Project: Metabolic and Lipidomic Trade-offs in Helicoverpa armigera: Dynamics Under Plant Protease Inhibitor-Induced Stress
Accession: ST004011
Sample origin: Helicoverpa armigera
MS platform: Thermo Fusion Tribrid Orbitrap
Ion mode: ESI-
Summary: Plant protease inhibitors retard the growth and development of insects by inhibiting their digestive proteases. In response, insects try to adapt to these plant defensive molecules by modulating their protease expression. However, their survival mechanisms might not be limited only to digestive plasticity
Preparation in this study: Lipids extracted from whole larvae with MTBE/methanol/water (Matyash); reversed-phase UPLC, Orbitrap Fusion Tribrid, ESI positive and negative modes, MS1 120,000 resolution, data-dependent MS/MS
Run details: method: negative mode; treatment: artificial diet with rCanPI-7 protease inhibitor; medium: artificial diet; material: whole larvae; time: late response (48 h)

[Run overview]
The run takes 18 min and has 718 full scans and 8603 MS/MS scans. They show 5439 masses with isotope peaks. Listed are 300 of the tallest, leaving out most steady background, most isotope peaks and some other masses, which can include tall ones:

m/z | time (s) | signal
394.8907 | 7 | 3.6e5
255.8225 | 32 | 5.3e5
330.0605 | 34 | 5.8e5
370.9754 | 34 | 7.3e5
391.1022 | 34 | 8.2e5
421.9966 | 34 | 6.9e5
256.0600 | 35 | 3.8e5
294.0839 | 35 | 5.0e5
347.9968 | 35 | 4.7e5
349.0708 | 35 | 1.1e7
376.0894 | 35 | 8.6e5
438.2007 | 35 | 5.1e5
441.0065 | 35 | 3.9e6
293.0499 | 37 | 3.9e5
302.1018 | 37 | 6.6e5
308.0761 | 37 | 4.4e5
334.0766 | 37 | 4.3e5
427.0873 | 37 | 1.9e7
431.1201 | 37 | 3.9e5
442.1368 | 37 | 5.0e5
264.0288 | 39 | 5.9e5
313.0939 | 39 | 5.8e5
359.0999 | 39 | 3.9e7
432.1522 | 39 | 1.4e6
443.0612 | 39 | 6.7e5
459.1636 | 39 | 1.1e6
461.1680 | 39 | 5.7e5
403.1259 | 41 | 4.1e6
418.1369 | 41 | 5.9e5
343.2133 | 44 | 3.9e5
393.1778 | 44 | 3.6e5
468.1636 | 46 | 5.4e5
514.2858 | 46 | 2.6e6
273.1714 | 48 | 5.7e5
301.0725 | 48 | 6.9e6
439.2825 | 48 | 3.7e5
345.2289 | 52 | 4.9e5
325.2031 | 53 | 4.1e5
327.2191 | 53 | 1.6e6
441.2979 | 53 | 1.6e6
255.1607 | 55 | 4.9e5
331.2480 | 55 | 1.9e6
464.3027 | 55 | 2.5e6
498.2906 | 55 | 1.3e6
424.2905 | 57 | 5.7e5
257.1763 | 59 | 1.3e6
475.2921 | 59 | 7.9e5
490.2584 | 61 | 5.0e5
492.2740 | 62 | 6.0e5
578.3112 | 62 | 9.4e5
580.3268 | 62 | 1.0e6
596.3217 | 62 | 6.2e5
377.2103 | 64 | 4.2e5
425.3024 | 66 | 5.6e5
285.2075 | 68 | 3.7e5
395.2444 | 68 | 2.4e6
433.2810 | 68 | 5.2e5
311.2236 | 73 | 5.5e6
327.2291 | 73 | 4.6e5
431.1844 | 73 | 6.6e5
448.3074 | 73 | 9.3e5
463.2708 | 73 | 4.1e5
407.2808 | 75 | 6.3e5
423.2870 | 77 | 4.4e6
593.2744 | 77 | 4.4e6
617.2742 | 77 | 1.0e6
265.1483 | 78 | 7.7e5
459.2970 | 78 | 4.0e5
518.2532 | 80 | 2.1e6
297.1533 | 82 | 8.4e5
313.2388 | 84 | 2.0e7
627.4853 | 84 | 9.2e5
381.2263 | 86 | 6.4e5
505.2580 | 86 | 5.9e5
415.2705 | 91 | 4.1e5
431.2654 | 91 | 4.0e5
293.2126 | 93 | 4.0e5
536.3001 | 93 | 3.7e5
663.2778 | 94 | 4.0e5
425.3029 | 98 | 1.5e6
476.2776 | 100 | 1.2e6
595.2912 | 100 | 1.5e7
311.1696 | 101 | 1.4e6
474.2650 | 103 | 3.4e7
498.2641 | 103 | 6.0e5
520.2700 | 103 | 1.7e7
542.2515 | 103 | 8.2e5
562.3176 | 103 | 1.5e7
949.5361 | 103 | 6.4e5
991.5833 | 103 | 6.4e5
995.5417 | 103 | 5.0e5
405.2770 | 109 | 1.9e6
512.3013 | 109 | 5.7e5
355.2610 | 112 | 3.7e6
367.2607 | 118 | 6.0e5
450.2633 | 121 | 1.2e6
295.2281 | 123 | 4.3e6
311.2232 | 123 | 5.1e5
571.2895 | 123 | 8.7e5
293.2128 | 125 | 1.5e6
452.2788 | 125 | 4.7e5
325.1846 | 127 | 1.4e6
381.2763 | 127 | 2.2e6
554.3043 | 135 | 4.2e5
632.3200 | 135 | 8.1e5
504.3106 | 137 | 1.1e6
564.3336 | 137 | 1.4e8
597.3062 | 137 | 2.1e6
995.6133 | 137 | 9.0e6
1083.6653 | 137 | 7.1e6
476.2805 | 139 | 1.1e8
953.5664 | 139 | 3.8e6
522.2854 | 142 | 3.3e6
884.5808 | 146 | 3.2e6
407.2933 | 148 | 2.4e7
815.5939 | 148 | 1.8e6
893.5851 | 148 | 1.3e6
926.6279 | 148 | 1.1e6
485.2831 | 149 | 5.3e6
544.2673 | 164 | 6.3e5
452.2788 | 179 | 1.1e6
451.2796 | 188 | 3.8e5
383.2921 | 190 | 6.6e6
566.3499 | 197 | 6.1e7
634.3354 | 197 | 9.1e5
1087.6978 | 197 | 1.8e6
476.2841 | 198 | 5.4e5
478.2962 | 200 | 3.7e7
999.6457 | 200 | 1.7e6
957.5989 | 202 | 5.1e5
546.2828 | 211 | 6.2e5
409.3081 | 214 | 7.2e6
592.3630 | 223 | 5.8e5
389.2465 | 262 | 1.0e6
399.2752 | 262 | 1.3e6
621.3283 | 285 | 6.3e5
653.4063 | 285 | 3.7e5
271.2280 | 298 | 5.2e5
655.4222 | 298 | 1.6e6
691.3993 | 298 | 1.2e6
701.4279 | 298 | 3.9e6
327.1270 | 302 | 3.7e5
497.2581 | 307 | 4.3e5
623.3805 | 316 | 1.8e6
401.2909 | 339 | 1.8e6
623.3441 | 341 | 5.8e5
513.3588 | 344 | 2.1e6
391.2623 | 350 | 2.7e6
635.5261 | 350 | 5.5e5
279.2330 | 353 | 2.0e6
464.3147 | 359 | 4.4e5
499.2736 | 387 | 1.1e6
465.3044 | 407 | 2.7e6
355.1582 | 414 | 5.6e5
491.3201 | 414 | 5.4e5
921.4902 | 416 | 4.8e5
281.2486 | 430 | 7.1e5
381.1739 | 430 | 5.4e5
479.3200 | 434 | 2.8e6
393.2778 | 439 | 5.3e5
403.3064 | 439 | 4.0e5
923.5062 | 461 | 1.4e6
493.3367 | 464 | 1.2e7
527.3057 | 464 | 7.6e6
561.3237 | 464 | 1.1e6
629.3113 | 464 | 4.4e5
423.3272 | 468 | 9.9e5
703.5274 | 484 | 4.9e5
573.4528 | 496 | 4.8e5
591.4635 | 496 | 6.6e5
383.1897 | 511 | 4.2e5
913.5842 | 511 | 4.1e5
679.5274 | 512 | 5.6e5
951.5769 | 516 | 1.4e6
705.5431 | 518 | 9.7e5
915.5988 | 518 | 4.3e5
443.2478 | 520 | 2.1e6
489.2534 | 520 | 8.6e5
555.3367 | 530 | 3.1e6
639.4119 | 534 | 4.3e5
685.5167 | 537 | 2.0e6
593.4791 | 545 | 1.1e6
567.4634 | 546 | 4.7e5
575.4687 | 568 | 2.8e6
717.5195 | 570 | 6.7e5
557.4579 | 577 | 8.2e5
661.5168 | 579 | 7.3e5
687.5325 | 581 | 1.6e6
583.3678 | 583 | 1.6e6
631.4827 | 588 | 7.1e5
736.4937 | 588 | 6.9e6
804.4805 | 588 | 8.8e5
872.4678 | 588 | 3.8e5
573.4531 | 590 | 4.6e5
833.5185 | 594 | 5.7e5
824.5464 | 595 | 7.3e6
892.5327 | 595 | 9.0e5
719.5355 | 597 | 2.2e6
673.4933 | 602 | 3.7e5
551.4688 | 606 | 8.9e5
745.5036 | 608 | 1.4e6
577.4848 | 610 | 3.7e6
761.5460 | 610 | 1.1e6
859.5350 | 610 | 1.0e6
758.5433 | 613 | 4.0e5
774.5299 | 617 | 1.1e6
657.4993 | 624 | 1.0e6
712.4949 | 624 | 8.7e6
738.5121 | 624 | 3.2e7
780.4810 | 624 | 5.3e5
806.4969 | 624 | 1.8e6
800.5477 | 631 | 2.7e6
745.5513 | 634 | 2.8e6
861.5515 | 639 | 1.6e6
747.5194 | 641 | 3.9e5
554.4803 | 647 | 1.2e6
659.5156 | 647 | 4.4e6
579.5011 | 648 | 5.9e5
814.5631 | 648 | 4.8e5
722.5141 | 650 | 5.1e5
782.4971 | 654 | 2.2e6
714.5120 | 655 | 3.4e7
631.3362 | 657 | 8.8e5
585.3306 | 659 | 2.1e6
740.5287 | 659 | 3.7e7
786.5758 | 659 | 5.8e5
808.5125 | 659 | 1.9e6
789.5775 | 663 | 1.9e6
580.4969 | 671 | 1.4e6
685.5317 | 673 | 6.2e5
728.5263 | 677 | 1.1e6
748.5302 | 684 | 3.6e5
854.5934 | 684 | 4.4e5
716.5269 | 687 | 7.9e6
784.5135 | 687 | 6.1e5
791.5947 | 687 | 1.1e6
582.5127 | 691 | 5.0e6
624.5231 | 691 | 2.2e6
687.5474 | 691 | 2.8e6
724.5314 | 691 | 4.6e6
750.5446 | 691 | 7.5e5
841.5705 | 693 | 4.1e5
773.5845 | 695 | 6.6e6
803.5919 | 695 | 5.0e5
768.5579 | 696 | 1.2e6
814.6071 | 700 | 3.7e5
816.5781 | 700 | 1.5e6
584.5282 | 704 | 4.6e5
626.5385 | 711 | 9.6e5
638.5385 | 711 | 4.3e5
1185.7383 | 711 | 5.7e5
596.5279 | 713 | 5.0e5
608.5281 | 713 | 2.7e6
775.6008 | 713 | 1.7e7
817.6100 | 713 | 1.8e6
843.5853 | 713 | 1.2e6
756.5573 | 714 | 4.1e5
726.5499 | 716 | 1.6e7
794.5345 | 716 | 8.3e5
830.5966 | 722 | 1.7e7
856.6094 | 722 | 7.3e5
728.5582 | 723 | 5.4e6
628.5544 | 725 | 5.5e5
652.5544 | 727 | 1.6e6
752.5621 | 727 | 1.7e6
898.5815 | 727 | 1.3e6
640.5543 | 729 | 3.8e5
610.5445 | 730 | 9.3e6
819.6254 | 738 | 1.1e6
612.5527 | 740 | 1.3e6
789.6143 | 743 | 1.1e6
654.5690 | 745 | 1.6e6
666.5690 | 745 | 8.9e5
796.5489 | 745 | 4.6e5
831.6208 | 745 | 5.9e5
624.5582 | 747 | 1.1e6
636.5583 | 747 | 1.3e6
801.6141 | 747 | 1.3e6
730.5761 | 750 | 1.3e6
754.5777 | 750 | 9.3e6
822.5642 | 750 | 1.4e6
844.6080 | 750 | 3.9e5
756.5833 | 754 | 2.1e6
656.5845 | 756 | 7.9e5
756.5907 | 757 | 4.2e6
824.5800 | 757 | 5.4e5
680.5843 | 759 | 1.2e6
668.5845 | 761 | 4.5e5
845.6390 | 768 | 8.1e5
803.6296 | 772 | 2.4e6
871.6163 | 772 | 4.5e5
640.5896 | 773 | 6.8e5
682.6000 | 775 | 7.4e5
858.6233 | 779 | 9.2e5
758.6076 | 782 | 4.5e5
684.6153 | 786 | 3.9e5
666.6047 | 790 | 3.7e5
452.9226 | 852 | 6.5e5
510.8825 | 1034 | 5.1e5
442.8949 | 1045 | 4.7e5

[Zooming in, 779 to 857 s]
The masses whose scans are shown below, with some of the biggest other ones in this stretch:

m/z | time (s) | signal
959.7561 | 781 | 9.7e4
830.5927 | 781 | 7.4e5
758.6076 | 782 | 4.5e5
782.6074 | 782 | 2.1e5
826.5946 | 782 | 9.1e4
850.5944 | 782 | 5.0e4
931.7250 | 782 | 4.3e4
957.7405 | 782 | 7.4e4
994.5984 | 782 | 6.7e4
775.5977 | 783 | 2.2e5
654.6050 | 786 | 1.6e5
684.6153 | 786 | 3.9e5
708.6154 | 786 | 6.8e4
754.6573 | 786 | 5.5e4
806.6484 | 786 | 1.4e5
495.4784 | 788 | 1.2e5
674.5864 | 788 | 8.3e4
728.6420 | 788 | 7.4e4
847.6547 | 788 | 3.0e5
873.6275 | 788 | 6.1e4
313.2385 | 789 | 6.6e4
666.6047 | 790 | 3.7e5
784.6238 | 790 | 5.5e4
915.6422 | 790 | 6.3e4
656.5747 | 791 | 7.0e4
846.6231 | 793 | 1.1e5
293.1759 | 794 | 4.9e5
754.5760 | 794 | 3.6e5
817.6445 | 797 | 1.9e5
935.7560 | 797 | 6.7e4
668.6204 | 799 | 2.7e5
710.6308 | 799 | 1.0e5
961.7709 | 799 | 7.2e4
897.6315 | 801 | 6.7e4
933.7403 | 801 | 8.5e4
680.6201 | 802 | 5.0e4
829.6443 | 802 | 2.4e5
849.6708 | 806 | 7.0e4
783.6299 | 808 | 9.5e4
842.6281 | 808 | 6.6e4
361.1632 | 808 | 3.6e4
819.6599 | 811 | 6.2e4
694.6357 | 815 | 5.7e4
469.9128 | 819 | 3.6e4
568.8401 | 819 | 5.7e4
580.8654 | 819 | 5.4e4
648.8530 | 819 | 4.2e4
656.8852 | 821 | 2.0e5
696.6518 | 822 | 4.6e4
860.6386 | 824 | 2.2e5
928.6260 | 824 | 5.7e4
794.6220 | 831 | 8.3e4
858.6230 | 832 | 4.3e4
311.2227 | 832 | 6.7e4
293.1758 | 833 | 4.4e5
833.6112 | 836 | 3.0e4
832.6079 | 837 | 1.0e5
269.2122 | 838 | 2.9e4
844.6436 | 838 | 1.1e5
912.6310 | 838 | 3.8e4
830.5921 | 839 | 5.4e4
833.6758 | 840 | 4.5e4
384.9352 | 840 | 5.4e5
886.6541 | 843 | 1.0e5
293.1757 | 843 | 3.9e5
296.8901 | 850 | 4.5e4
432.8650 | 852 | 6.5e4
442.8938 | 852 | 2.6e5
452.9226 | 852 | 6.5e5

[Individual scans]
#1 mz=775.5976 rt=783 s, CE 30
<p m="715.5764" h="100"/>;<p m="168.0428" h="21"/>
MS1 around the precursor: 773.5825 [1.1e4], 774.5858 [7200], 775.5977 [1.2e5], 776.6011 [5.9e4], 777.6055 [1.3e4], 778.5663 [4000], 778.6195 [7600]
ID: Level 3: SM 36:1;O2 | C41H83N2O6P | [M+HCOO]-. Sum composition; the individual chains are not resolved.
Peak assignments: 168.0428 C4H11NO4P-; 715.5764 C40H80N2O6P-

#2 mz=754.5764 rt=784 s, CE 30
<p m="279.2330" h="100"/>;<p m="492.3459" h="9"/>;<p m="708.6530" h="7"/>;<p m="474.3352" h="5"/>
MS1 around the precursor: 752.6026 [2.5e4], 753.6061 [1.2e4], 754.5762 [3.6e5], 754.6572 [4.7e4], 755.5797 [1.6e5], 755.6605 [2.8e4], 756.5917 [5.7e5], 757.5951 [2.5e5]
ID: [M-H]- of PE O-38:3, C43H82NO7P.
Peak assignments: 279.2330 C18H31O2-; 474.3352 C25H49NO5P-; 492.3459 C25H51NO6P-

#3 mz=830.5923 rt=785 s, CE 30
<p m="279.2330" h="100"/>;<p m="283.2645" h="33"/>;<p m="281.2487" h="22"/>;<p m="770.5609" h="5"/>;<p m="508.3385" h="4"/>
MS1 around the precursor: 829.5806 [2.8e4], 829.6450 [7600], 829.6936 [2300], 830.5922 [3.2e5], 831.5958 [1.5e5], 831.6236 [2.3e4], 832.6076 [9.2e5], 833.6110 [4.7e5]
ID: Ion C45H85NO10P-, likely [M+HCOO]- of C44H84NO8P; structure open. Class: Glycerophospholipids.
Peak assignments: 279.2330 C18H31O2-; 281.2487 C18H33O2-; 283.2645 C18H35O2-; 508.3385 C25H51NO7P-

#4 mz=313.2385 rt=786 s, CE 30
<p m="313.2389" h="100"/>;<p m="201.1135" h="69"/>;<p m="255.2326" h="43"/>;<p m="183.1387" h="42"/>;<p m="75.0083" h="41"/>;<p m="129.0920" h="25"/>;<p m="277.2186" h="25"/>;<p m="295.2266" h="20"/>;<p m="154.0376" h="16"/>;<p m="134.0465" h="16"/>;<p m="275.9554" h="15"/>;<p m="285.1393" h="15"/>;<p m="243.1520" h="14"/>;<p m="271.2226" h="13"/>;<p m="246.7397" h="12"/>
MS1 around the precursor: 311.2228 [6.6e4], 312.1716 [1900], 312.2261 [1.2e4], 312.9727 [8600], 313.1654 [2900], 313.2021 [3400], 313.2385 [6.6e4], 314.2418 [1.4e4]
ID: The ion is C18H33O4-. Class: Fatty Acyls.
Peak assignments: 75.0083 C2H3O3-; 129.0920 C7H13O2-; 183.1387 C11H19O2-; 201.1135 C10H17O4-; 255.2326 C16H31O2-; 277.2186 C18H29O2-; 295.2266 C18H31O3-; 313.2389 C18H33O4- (precursor)

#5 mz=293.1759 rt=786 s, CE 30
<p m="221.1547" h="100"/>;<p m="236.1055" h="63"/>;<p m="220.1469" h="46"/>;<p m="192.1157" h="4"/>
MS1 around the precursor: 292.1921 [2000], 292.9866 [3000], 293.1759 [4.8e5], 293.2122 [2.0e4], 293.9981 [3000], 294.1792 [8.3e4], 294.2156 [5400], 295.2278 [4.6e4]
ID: The ion is C17H25O4-.
Peak assignments: 220.1469 C14H20O2-•; 221.1547 C14H21O2-; 236.1055 C13H16O4-•

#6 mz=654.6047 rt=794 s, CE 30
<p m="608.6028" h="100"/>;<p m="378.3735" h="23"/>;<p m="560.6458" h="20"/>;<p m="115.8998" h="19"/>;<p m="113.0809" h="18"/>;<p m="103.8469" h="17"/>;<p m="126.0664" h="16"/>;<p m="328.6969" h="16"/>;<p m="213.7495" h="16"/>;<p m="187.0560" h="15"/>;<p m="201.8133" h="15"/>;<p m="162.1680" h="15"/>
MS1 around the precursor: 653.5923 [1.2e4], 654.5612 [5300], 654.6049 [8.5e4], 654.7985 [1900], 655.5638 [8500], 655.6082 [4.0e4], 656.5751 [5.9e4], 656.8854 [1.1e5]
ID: Best ion formula, uncertain: C40H80NO5-.

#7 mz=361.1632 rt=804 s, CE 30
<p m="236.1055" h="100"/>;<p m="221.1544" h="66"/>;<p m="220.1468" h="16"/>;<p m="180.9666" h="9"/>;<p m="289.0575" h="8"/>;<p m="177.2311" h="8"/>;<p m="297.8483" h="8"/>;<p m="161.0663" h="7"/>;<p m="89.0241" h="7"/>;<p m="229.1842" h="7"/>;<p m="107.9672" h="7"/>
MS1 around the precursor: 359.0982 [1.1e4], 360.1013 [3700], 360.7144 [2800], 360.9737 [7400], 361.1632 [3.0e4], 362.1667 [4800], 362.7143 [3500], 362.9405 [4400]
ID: Tentatively CC(C)(C)C1=CC(O)(CCC(=O)O)C=C(C(C)(C)C)C1=O (C17H26O4, [M-H+HCOONa]-). Another ion of the same compound would help confirm this.
Peak assignments: 89.0241 C3H5O3-; 220.1468 C14H20O2-•; 221.1544 C14H21O2-; 236.1055 C13H16O4-•

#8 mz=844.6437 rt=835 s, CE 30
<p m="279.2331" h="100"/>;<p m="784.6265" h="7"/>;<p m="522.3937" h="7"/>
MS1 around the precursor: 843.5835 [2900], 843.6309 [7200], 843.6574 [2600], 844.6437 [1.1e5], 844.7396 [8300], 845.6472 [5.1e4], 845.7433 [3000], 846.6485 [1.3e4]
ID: A weak lead: PC O-38:2, C46H90NO7P, [M+HCOO]-.
Peak assignments: 279.2331 C18H31O2-; 522.3937 C27H57NO6P-; 784.6265 C45H87NO7P-

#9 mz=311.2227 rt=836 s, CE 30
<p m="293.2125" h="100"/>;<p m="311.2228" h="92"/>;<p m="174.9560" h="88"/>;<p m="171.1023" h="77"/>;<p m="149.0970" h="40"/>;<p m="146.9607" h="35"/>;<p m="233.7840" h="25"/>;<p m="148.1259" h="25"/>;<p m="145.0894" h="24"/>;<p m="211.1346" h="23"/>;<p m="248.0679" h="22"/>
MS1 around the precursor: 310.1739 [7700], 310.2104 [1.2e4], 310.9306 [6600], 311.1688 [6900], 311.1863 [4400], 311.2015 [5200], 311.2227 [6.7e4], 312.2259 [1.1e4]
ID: Best ion formula, uncertain: C18H31O4-.
Peak assignments: 148.1259 C11H16-•; 149.0970 C10H13O-; 171.1023 C9H15O3-; 211.1346 C12H19O3-; 293.2125 C18H29O3-; 311.2228 C18H31O4- (precursor)

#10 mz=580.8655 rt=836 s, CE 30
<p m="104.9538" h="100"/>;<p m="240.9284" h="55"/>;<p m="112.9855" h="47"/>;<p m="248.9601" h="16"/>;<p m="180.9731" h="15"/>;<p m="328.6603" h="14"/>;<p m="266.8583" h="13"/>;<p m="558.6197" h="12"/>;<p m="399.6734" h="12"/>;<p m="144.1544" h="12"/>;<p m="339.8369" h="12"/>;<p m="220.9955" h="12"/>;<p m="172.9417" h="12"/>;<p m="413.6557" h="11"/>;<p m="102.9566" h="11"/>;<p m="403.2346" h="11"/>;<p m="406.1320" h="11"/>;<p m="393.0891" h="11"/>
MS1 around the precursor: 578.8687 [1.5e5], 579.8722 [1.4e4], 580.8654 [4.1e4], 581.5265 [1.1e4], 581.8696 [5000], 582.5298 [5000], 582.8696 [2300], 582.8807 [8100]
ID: Reads as inorganic or metal-containing ion.

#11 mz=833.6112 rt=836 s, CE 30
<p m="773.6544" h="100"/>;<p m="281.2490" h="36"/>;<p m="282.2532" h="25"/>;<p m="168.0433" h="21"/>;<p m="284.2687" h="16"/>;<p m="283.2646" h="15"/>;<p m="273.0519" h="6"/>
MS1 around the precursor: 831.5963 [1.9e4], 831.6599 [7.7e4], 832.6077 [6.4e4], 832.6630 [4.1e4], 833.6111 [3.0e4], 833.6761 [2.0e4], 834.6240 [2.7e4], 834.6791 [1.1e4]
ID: Best ion formula, uncertain: C45H87NO10P-. The selected precursor is its M+1 isotope peak.

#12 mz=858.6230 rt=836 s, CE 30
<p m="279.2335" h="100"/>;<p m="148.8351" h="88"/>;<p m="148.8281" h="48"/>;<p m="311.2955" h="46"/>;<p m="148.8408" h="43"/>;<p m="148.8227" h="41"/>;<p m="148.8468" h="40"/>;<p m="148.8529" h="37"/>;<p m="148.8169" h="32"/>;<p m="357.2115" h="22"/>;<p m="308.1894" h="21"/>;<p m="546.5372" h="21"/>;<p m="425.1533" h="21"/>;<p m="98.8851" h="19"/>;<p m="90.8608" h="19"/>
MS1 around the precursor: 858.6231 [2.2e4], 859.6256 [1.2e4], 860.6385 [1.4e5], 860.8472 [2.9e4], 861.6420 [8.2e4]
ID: Likely the lipid PC 38:2 (C46H88NO8P, [M+HCOO]-). Much of the strong signal is not assigned to this ion.

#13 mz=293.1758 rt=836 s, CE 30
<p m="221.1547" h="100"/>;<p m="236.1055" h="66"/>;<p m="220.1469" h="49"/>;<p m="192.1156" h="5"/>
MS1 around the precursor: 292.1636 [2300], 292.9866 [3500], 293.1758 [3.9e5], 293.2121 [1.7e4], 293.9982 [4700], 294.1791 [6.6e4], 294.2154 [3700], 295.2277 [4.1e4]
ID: Ion C17H25O4-, likely [M-H]- of C17H26O4; structure open.
Peak assignments: 220.1469 C14H20O2-•; 221.1547 C14H21O2-; 236.1055 C13H16O4-•
Chance of each structure for C17H26O4 [M-H]-: 36% CC(C)(C)C1=CC(O)(CCC(=O)O)C=C(C(C)(C)C)C1=O; 4% CCOC(=O)C1=CC(O)(C(C)(C)C)C(=O)C(C(C)(C)C)=C1; 4% (3,5-ditert-butyl-4-hydroxyphenyl) 3-hydroxypropanoate, CC(C)(C)c1cc(OC(=O)CCO)cc(C(C)(C)C)c1O; 56% other

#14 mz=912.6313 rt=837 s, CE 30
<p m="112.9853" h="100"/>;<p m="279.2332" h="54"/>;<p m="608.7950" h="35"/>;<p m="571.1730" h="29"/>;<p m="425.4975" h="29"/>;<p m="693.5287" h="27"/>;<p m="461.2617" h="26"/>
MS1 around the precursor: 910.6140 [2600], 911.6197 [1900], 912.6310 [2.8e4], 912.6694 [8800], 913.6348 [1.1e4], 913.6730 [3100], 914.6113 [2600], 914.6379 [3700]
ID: Appears at about the same time as scan 8, and together they fit one molecule, C46H90NO7P, as [M+HCOO]- there and [M+HCOO+HCOONa]- here. That would make the ion C48H92NNaO11P-.
Peak assignments: 112.9853 C2H2NaO4-; 279.2332 C18H31O2-

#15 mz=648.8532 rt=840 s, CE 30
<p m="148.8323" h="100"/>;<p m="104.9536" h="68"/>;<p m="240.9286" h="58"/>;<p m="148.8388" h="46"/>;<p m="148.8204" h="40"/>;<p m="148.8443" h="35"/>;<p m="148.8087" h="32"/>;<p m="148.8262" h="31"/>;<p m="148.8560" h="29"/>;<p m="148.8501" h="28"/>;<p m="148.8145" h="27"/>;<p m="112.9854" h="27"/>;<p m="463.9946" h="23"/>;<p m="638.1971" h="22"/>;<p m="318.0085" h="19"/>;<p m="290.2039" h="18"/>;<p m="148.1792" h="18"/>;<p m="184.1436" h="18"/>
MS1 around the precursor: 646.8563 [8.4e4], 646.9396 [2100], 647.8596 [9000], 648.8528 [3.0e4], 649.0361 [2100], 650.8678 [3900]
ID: Reads as inorganic or metal-containing ion.

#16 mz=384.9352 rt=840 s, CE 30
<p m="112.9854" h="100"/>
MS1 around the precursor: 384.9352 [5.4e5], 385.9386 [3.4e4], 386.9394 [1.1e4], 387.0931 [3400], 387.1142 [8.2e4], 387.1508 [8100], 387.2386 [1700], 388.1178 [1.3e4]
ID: Reads as salt cluster ion (C6O6F9Na2-).

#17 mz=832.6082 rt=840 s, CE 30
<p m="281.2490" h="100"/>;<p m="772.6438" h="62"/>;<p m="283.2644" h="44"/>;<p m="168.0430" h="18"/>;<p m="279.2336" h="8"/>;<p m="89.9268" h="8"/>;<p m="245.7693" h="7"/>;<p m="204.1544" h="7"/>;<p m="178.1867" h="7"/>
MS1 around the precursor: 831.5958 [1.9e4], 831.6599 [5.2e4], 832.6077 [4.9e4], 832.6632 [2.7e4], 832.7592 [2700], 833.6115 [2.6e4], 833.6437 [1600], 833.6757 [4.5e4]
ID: [M+HCOO]- of PC 36:1, C44H86NO8P.
Peak assignments: 168.0430 C4H11NO4P-; 279.2336 C18H31O2-; 281.2490 C18H33O2-; 283.2644 C18H35O2-

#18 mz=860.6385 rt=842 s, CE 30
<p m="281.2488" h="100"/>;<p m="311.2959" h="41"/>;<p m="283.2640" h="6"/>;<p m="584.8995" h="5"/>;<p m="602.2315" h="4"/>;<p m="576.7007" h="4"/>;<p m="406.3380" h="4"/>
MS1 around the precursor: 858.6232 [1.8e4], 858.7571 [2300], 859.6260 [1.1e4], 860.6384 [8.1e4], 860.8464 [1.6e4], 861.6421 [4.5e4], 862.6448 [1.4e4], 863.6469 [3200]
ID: Ion C47H91NO10P-, likely [M+HCOO]- of C46H90NO8P; structure open. Class: Glycerophospholipids.
Peak assignments: 281.2488 C18H33O2-; 283.2640 C18H35O2-; 311.2959 C20H39O2-

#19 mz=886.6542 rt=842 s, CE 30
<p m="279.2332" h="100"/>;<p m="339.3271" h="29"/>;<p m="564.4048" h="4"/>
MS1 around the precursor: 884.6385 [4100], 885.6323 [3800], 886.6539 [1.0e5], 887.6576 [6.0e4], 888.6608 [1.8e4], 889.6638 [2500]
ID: Ion C49H93NO10P-, likely [M+HCOO]- of C48H92NO8P; structure open. Class: Glycerophospholipids.
Peak assignments: 279.2332 C18H31O2-; 339.3271 C22H43O2-; 564.4048 C29H59NO7P-

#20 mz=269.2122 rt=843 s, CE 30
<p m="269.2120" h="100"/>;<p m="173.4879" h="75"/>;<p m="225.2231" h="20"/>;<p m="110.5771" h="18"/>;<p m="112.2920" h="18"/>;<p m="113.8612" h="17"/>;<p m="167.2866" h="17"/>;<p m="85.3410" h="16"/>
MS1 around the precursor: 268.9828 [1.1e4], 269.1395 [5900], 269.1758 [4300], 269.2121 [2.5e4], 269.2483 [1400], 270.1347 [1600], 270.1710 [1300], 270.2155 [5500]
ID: Best ion formula, uncertain: C16H29O3-. A better scan would help confirm this. Much of the strong signal is not assigned to this ion.

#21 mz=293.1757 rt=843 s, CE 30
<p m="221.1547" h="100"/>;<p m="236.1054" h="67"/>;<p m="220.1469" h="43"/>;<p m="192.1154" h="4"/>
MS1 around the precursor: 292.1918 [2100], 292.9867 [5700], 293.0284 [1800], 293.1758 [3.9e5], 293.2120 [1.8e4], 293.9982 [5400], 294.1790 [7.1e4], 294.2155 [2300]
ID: Ion C17H25O4-, likely [M-H]- of C17H26O4; structure open.
Peak assignments: 220.1469 C14H20O2-•; 221.1547 C14H21O2-; 236.1054 C13H16O4-•
Chance of each structure for C17H26O4 [M-H]-: 36% CC(C)(C)C1=CC(O)(CCC(=O)O)C=C(C(C)(C)C)C1=O; 4% CCOC(=O)C1=CC(O)(C(C)(C)C)C(=O)C(C(C)(C)C)=C1; 4% (3,5-ditert-butyl-4-hydroxyphenyl) 3-hydroxypropanoate, CC(C)(C)c1cc(OC(=O)CCO)cc(C(C)(C)C)c1O; 56% other

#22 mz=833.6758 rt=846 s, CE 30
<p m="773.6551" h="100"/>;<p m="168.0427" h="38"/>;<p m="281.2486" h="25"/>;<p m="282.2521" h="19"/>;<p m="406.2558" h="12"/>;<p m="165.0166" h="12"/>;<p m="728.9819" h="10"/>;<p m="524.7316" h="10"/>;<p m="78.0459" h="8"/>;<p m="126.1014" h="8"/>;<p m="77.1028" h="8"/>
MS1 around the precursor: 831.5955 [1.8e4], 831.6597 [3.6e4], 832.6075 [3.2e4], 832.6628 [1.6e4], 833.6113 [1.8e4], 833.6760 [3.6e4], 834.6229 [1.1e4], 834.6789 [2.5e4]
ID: Level 3: SM 40:0;O2 | C45H93N2O6P | [M+HCOO]-. Sum composition; the individual chains are not resolved.
Peak assignments: 168.0427 C4H11NO4P-; 281.2486 C18H33O2-; 773.6551 C44H90N2O6P-

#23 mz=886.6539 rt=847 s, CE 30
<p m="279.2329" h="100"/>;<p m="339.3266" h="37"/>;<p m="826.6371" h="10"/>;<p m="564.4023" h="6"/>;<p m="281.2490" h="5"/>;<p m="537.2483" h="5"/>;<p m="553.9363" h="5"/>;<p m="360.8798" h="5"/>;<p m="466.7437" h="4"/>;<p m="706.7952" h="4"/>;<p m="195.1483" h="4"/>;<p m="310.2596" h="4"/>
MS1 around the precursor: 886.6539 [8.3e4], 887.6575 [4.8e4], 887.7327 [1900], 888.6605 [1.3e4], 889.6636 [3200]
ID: Lipid: PC 18:2_22:0 (C48H92NO8P, [M+HCOO]-). Chain lengths come from the fragments; sn-positions and double-bond positions are open.
Peak assignments: 279.2329 C18H31O2-; 281.2490 C18H33O2-; 339.3266 C22H43O2-; 564.4023 C29H59NO7P-; 826.6371 C47H89NO8P-

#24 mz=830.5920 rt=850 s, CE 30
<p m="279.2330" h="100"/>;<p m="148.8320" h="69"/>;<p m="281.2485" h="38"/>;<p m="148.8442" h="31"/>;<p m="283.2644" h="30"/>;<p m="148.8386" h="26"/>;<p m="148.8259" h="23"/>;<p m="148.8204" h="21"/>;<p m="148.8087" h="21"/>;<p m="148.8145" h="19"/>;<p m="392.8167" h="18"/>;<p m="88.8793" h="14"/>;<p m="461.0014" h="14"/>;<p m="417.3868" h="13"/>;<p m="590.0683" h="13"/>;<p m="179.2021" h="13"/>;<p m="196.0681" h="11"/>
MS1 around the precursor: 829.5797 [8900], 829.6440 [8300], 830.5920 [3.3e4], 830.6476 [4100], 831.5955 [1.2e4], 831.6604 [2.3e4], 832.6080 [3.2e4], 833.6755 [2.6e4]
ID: The ion is C45H85NO10P-. A better scan would help confirm this. Much of the strong signal is not assigned to this ion.

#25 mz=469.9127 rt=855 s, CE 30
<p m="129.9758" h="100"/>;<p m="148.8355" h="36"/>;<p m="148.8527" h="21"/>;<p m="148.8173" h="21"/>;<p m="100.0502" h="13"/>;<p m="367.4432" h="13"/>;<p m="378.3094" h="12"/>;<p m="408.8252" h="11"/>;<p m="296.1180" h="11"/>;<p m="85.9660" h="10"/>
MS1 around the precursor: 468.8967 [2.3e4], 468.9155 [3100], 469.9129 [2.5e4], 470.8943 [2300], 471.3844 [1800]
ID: Reads as inorganic or metal-containing ion.

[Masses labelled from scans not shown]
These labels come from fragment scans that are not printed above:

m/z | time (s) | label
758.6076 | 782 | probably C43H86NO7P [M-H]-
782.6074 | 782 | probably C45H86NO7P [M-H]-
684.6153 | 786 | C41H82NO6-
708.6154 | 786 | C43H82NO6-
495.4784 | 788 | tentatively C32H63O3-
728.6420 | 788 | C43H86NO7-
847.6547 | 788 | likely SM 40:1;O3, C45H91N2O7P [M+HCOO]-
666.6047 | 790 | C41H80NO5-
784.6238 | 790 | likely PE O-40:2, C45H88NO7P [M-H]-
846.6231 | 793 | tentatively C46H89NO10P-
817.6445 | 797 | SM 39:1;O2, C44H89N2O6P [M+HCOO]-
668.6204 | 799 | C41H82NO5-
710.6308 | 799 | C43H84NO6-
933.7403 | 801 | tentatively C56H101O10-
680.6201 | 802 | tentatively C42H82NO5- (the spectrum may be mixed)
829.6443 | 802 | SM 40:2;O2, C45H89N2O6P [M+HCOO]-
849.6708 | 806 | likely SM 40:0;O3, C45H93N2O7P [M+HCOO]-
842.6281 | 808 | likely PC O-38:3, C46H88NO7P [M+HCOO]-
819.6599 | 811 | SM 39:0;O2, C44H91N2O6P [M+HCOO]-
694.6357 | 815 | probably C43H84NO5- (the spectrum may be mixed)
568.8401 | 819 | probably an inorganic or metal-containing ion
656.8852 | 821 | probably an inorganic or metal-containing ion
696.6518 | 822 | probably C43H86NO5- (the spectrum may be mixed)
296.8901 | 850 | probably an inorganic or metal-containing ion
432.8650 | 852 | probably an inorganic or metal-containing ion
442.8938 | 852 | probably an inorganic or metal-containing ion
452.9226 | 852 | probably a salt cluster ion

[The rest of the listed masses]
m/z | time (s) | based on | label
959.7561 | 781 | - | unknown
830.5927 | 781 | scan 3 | probably C44H84NO8P [M+HCOO]-
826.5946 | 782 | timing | probably [M-H+HCOONa]- of the molecule that gives 758.6076 (C43H86NO7P)
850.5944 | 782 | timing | probably [M-H+HCOONa]- of the molecule that gives 782.6074 (C45H86NO7P)
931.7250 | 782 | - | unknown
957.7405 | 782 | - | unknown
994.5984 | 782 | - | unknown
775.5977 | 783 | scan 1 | SM 36:1;O2, C41H83N2O6P [M+HCOO]-
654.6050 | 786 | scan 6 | tentatively C40H80NO5-
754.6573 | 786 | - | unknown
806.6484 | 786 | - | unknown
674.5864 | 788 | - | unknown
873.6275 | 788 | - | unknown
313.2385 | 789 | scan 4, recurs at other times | C18H33O4- (perhaps background, or a peak's tail)
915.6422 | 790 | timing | probably [M+HCOO+HCOONa]- of the molecule that gives 847.6547 (likely SM 40:1;O3)
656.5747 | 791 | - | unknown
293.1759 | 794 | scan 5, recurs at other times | C17H25O4- (perhaps background, or a peak's tail)
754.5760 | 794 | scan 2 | PE O-38:3, C43H82NO7P [M-H]-
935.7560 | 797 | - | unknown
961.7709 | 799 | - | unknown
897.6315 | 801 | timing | probably [M+HCOO+HCOONa]- of the molecule that gives 829.6443 (SM 40:2;O2)
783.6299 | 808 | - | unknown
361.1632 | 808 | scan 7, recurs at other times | tentatively CC(C)(C)C1=CC(O)(CCC(=O)O)C=C(C(C)(C)C)C1=O, C17H26O4 [M-H+HCOONa]-, usually a lab contaminant (perhaps background, or a peak's tail)
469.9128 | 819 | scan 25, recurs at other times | probably an inorganic or metal-containing ion (perhaps background, or a peak's tail)
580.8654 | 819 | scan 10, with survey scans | probably an isotope peak of 578.8688
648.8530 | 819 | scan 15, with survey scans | probably an isotope peak of 646.8564
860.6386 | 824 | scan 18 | probably C46H90NO8P [M+HCOO]-
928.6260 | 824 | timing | probably [M+HCOO+HCOONa]- of the molecule that gives 860.6386 (C46H90NO8P)
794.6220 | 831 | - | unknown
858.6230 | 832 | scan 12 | likely PC 38:2, C46H88NO8P [M+HCOO]- (the spectrum may be mixed)
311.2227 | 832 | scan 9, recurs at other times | tentatively C18H31O4- (perhaps background, or a peak's tail)
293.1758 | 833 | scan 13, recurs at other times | probably C17H26O4 [M-H]- (perhaps background, or a peak's tail)
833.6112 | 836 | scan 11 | perhaps an isotope peak of C45H87NO10P-
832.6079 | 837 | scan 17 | PC 36:1, C44H86NO8P [M+HCOO]-
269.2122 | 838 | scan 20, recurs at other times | tentatively C16H29O3- (the spectrum may be mixed) (perhaps background, or a peak's tail)
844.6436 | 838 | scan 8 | tentatively PC O-38:2, C46H90NO7P [M+HCOO]-
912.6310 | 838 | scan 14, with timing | probably [M+HCOO+HCOONa]- of the molecule that gives 844.6436 (tentatively PC O-38:2)
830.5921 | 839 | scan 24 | probably C45H85NO10P- (the spectrum may be mixed)
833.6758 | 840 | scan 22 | SM 40:0;O2, C45H93N2O6P [M+HCOO]-
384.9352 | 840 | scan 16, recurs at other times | probably a salt cluster ion (perhaps background, or a peak's tail)
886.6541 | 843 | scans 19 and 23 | PC 18:2_22:0, C48H92NO8P [M+HCOO]-
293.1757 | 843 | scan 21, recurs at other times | probably C17H26O4 [M-H]- (perhaps background, or a peak's tail)

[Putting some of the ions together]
- At 782 s, 2 masses probably come from one molecule, C43H86NO7P: 758.6076 [M-H]- and 826.5946 [M-H+HCOONa]-.
- At 782 s, 2 masses probably come from one molecule, C45H86NO7P: 782.6074 [M-H]- and 850.5944 [M-H+HCOONa]-.
- At 788 s, 2 masses probably come from one molecule, likely SM 40:1;O3 (C45H91N2O7P): 847.6547 [M+HCOO]- and 915.6422 [M+HCOO+HCOONa]-.
- At 802 s, 2 masses probably come from one molecule, SM 40:2;O2 (C45H89N2O6P): 829.6443 [M+HCOO]- and 897.6315 [M+HCOO+HCOONa]-.
- At 824 s, 2 masses probably come from one molecule, C46H90NO8P: 860.6386 [M+HCOO]- and 928.6260 [M+HCOO+HCOONa]-.
- At 838 s, 2 masses probably come from one molecule, tentatively PC O-38:2 (C46H90NO7P): 844.6436 [M+HCOO]- and 912.6310 [M+HCOO+HCOONa]-.